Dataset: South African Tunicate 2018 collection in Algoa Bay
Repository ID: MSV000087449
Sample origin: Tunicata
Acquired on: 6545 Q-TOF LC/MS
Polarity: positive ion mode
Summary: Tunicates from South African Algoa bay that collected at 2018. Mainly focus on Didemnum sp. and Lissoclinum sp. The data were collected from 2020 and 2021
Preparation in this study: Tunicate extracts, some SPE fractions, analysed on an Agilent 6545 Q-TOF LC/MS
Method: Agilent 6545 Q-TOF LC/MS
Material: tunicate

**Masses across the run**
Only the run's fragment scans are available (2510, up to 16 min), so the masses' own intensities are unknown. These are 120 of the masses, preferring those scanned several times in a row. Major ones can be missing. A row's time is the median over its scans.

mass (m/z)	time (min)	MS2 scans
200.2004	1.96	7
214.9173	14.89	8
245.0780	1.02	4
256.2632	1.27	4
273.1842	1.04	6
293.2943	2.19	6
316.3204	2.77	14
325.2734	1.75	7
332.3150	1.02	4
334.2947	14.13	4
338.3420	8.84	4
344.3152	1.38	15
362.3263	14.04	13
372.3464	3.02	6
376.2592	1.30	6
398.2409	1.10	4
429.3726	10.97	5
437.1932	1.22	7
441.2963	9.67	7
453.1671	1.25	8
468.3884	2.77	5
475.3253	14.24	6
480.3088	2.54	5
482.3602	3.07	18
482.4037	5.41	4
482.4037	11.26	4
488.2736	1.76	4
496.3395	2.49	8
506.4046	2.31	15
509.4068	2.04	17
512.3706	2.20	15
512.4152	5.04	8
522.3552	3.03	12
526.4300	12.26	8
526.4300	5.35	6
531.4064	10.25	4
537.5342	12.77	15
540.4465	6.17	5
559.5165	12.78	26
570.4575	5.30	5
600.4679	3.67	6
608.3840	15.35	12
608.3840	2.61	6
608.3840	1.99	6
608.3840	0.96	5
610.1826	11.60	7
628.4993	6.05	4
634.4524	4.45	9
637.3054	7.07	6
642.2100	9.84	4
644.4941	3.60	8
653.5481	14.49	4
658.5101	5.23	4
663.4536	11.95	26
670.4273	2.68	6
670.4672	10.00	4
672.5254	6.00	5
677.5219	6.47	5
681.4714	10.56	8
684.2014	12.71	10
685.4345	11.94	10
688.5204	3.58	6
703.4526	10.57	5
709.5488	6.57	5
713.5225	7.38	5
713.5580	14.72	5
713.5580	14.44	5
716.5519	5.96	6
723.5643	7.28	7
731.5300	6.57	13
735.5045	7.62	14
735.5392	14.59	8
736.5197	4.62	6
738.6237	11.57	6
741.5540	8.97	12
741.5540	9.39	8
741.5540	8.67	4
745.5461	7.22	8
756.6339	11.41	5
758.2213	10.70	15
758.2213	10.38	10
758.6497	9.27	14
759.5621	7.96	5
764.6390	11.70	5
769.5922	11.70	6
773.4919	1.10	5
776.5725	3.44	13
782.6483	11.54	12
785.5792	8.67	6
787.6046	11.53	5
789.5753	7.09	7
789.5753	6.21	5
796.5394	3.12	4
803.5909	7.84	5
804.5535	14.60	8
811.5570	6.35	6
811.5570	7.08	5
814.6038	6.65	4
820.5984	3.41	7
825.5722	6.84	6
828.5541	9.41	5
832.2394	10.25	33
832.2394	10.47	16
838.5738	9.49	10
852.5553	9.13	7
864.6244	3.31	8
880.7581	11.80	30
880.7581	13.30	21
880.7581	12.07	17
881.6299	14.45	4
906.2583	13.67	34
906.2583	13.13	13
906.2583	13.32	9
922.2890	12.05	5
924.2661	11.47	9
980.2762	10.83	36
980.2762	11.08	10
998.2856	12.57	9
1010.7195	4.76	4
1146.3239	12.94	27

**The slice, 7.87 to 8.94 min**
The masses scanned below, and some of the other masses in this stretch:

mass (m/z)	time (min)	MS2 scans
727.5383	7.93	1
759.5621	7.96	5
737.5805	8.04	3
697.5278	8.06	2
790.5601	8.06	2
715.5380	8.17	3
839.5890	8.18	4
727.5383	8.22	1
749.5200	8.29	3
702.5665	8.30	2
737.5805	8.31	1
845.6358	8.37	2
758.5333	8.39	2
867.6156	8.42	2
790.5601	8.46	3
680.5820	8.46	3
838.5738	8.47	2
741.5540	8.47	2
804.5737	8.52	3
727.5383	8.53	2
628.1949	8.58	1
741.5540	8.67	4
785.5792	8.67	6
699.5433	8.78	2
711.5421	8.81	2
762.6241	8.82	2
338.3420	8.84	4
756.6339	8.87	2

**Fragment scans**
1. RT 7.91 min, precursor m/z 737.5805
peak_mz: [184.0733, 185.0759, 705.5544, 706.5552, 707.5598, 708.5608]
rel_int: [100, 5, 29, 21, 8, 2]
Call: Probably PC 31:0, C39H78NO8P, as [M+NH4]+. Confidence 0.89.
Fragment ions: 705.5544: C38H78N2O7P+

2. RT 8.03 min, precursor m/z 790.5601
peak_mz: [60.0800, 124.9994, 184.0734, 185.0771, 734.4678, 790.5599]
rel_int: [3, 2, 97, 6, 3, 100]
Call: Ion C42H81NO10P+, likely [M+H]+ of C42H80NO10P; structure open. Confidence 0.93. Likely class: Glycerophospholipids.

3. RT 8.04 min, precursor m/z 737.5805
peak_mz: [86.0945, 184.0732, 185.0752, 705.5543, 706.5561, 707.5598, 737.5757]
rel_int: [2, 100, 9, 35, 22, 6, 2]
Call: Composition C39H82N2O8P+; not identified further. Confidence 0.94. Likely class: Glycerophospholipids.
Fragment ions: 737.5757: precursor | 705.5543: C38H78N2O7P+

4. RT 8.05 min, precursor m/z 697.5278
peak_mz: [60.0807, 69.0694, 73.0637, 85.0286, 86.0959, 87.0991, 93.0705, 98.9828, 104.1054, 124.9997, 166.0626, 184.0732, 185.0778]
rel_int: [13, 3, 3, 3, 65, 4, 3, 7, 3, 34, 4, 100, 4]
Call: Ion C39H74N2O6P+, likely [M+H]+ of C39H73N2O6P; structure open. Confidence 0.75.
Fragment ions: 166.0626: C5H13NO3P+ | 124.9997: C2H6O4P+ | 86.0959: C5H12N+ | 60.0807: C3H10N+

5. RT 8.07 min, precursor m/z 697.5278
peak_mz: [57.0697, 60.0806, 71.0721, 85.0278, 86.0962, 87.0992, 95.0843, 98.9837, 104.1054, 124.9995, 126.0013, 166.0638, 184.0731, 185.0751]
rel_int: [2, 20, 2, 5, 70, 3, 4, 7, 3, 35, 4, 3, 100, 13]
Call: Ion C39H74N2O6P+, likely [M+H]+ of C39H73N2O6P; structure open. Confidence 0.75.
Fragment ions: 124.9995: C2H6O4P+ | 98.9837: H4O4P+ | 86.0962: C5H12N+ | 85.0278: C4H5O2+ | 60.0806: C3H10N+

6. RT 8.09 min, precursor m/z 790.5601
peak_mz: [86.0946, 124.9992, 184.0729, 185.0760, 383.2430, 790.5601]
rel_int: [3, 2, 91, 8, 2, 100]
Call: Ion C42H81NO10P+, likely [M+H]+ of C42H80NO10P; structure open. Confidence 0.94. Likely class: Glycerophospholipids.

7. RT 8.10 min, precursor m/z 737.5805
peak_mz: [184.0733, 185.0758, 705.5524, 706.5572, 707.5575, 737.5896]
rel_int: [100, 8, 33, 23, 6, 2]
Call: Composition C39H82N2O8P+; not identified further. Confidence 0.94. Likely class: Glycerophospholipids.
Fragment ions: 705.5524: C38H78N2O7P+

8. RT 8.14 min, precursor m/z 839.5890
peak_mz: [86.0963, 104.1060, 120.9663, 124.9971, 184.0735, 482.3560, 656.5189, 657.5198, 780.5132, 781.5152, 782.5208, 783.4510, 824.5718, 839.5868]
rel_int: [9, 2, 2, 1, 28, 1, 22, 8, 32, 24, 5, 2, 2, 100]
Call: Mass differences fit C3H9N to 780.5132. By mass alone: 86.0963 C5H12N+.

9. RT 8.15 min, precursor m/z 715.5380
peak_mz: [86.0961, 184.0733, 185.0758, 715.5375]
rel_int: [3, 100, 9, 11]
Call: Ion formula probably C39H76N2O7P+.

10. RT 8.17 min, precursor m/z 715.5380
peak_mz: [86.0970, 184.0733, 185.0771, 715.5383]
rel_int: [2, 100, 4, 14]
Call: Ion formula probably C39H76N2O7P+.

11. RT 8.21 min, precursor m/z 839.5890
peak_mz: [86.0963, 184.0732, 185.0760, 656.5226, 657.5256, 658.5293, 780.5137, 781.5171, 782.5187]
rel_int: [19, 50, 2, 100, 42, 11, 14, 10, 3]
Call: Mass differences fit C3H9N to 780.5137. By mass alone: 86.0963 C5H12N+.

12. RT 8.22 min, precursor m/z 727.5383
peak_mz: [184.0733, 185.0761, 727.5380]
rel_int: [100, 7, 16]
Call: Tentatively the lipid SM 35:4;O3 (C40H75N2O7P, [M+H]+). Another ion of the same compound would help confirm this. Confidence 0.53.

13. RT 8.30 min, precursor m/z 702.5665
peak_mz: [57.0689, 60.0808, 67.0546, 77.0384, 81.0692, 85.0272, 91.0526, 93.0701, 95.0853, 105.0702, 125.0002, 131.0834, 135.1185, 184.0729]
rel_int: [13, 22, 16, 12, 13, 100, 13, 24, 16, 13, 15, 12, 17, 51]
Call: By mass alone: 105.0702 C8H9+, 95.0853 C7H11+, 93.0701 C7H9+, 81.0692 C6H9+, 77.0384 C6H5+, 67.0546 C5H7+, 60.0808 C3H10N+.

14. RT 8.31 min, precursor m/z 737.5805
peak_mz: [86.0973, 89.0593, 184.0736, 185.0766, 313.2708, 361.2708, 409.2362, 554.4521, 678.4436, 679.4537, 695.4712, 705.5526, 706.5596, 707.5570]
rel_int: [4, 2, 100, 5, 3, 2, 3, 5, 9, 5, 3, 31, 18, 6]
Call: Composition C39H82N2O8P+; not identified further. Confidence 0.94. Likely class: Glycerophospholipids.
Fragment ions: 705.5526: C38H78N2O7P+ | 554.4521: C29H65NO6P+

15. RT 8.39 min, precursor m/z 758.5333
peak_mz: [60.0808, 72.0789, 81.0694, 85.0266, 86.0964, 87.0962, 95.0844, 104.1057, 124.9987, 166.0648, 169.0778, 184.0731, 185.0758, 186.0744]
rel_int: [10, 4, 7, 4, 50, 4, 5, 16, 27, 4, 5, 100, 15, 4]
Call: Ion formula probably C41H77NO9P+. Confidence 0.68.
Fragment ions: 166.0648: C12H8N+ | 86.0964: C5H12N+ | 81.0694: C6H9+ | 60.0808: C3H10N+

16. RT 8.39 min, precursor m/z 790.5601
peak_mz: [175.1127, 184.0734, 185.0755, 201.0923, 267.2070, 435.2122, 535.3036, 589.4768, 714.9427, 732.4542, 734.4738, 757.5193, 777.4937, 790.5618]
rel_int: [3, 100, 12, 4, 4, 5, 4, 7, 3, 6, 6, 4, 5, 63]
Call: Composition C42H81NO10P+; not identified further. Confidence 0.91. Likely class: Glycerophospholipids.
Fragment ions: 790.5618: precursor | 535.3036: C26H48O9P+ | 435.2122: C20H36O8P+ | 267.2070: C13H32O3P+

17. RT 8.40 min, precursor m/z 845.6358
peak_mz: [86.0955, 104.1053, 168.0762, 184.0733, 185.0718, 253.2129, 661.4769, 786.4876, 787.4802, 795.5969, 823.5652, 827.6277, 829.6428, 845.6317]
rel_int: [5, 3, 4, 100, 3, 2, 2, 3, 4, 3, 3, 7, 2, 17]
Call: Tentatively the lipid PC 38:3;O (C46H86NO9P, [M+NH4]+). Confidence 0.60.
Fragment ions: 845.6317: precursor | 827.6277: C46H88N2O8P+ | 86.0955: C5H12N+

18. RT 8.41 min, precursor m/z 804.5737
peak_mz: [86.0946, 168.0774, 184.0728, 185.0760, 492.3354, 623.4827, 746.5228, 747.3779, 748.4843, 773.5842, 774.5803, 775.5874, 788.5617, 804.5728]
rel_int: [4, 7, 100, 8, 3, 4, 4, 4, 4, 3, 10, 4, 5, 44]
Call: Ion C43H83NO10P+, likely [M+H]+ of C43H82NO10P; structure open. Confidence 0.74. Likely class: Glycerophospholipids.
Structure candidates for C43H83NO10P [M]+, most likely first: C=CC(=O)OCCCCCCCCCCCCCCCC(=O)OC(COC(=O)CCCCCCCCCCCCCCC)COP(=O)(O)OCC[N+](C)(C)C (0.19) | something else (0.81)
Fragment ions: 804.5728: precursor | 168.0774: C5H15NO3P+

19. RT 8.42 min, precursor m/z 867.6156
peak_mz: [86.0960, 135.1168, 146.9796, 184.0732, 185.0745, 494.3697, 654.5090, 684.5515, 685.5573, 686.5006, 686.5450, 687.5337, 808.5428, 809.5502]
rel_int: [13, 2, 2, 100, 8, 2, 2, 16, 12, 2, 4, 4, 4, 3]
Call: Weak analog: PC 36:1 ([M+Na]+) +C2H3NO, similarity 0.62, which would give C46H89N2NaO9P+. By mass alone: 86.0960 C5H12N+.

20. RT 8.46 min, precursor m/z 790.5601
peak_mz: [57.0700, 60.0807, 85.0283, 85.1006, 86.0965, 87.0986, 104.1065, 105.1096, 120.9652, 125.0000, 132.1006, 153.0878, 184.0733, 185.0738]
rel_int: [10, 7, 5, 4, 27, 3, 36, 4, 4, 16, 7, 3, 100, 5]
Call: Probably PC 34:2;O2, C42H80NO10P, as [M+H]+. Confidence 0.74.
Fragment ions: 125.0000: C2H6O4P+ | 104.1065: C5H14NO+ | 86.0965: C5H12N+ | 85.0283: C4H5O2+ | 60.0807: C3H10N+ | 57.0700: C4H9+

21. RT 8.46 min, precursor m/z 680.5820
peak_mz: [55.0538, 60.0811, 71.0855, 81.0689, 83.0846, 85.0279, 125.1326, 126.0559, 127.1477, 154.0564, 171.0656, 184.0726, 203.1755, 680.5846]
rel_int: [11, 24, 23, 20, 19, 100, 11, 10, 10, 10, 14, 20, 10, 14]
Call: Ion formula probably C41H78NO6+. Confidence 0.80.
Fragment ions: 680.5846: precursor | 171.0656: C8H11O4+ | 127.1477: C9H19+ | 125.1326: C9H17+ | 85.0279: C4H5O2+ | 83.0846: C6H11+ | 81.0689: C6H9+ | 71.0855: C5H11+ | 55.0538: C4H7+

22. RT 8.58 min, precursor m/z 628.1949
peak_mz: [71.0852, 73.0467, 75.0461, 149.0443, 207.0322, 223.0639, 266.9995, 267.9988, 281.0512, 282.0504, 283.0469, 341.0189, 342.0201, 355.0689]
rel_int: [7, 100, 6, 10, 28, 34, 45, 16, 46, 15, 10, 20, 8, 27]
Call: By mass alone: 71.0852 C5H11+.

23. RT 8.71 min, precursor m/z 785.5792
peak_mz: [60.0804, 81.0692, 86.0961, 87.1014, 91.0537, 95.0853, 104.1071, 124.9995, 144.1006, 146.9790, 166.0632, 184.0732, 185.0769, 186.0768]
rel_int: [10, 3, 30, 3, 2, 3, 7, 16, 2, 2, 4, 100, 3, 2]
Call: By mass alone: 104.1071 C5H14NO+, 86.0961 C5H12N+, 60.0804 C3H10N+.

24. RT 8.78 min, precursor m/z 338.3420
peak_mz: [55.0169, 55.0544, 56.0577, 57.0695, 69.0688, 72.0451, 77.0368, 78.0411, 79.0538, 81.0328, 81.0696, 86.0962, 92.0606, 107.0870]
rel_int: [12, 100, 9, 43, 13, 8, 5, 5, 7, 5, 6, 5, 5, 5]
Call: Composition C22H44NO+; not identified further. Confidence 0.98.
Fragment ions: 86.0962: C5H12N+ | 81.0696: C6H9+ | 81.0328: C5H5O+ | 79.0538: C6H7+ | 72.0451: C3H6NO+ | 57.0695: C4H9+ | 55.0544: C4H7+ | 55.0169: C3H3O+

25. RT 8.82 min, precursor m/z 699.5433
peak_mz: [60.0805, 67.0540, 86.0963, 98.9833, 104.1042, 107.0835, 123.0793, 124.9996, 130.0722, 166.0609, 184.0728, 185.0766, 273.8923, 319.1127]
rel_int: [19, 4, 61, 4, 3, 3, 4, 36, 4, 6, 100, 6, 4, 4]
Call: sphingomyelin; SM 34:3;O2; C39H75N2O6P; [M+H]+.
Fragment ions: 124.9996: C2H6O4P+ | 86.0963: C5H12N+ | 60.0805: C3H10N+

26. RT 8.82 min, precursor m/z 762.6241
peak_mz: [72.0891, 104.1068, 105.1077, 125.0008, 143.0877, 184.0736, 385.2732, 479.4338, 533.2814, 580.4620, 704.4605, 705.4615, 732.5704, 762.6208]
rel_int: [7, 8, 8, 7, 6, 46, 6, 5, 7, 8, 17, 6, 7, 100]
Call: By mass alone: 104.1068 C5H14NO+. Possible markers: 104.1068 (choline).

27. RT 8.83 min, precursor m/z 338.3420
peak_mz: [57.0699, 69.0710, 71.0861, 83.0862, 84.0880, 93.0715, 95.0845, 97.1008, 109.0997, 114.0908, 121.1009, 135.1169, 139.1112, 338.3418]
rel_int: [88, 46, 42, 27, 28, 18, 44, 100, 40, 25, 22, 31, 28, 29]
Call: Ion C22H44NO+, likely [M+H]+ of C22H43NO; structure open. A better scan would help confirm this. Confidence 0.92.
Structure candidates for C22H43NO [M+H]+, most likely first: N-cyclohexylhexadecanamide, CCCCCCCCCCCCCCCC(=O)NC1CCCCC1 (0.45) | something else (0.55)
Fragment ions: 338.3418: precursor | 139.1112: C9H15O+ | 135.1169: C10H15+ | 121.1009: C9H13+ | 114.0908: C6H12NO+ | 97.1008: C7H13+ | 83.0862: C6H11+ | 71.0861: C5H11+ | 57.0699: C4H9+

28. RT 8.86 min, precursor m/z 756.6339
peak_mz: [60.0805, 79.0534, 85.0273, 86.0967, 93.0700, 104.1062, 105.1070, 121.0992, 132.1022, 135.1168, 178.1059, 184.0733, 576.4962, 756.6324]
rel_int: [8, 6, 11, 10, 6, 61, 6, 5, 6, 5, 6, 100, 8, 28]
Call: By mass alone: 135.1168 C10H15+, 132.1022 C6H14NO2+, 104.1062 C5H14NO+, 93.0700 C7H9+, 86.0967 C5H12N+, 79.0534 C6H7+, 60.0805 C3H10N+. Possible markers: 104.1062 (choline).

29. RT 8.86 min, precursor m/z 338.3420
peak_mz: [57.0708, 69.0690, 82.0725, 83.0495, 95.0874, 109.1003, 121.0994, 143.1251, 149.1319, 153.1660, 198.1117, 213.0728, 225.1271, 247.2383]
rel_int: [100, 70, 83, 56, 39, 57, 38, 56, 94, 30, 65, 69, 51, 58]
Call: Composition C22H44NO+; not identified further. A better scan would help confirm this. Some main peaks are unassigned, so the spectrum may be mixed.

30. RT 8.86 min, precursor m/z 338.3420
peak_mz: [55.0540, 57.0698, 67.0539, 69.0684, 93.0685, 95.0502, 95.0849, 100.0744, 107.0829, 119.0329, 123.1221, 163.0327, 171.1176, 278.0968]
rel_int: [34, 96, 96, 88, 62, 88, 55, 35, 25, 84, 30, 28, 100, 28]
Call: Ion formula probably C22H44NO+.

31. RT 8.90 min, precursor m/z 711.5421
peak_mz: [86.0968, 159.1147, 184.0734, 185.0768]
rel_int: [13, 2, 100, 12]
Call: Tentatively the lipid SM 35:4;O2 (C40H75N2O6P, [M+H]+). Confidence 0.64.
Fragment ions: 86.0968: C5H12N+

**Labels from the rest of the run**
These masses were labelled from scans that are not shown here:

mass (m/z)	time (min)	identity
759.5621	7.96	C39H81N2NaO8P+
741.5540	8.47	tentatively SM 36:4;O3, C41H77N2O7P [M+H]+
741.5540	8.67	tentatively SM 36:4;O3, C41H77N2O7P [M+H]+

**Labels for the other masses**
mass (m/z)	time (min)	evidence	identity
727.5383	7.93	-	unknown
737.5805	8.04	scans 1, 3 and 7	likely PC 31:0, C39H78NO8P [M+NH4]+
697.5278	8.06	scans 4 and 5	probably C39H73N2O6P [M+H]+
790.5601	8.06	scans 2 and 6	probably C42H80NO10P [M+H]+
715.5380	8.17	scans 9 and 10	tentatively C39H76N2O7P+
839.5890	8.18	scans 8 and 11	unknown
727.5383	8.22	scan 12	tentatively SM 35:4;O3, C40H75N2O7P [M+H]+
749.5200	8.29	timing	probably [M+Na]+ of the molecule that gives 727.5383 (tentatively SM 35:4;O3)
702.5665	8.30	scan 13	unknown
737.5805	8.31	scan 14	C39H82N2O8P+
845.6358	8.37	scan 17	tentatively PC 38:3;O, C46H86NO9P [M+NH4]+
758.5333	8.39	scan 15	tentatively C41H77NO9P+
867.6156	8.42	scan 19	unknown
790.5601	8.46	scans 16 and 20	likely PC 34:2;O2, C42H80NO10P [M+H]+
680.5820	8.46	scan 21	tentatively C41H78NO6+
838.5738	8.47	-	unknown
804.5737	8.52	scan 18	probably C43H82NO10P [M+H]+
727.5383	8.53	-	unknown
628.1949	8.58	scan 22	unknown
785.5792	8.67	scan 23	unknown
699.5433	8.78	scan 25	SM 34:3;O2, C39H75N2O6P [M+H]+
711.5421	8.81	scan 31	tentatively SM 35:4;O2, C40H75N2O6P [M+H]+
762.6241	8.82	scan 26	unknown
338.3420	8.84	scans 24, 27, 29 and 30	probably C22H43NO [M+H]+
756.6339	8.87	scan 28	unknown

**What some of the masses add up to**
- At 8.22 min, 2 masses probably come from one molecule, tentatively SM 35:4;O3 (C40H75N2O7P): 727.5383 [M+H]+ and 749.5200 [M+Na]+.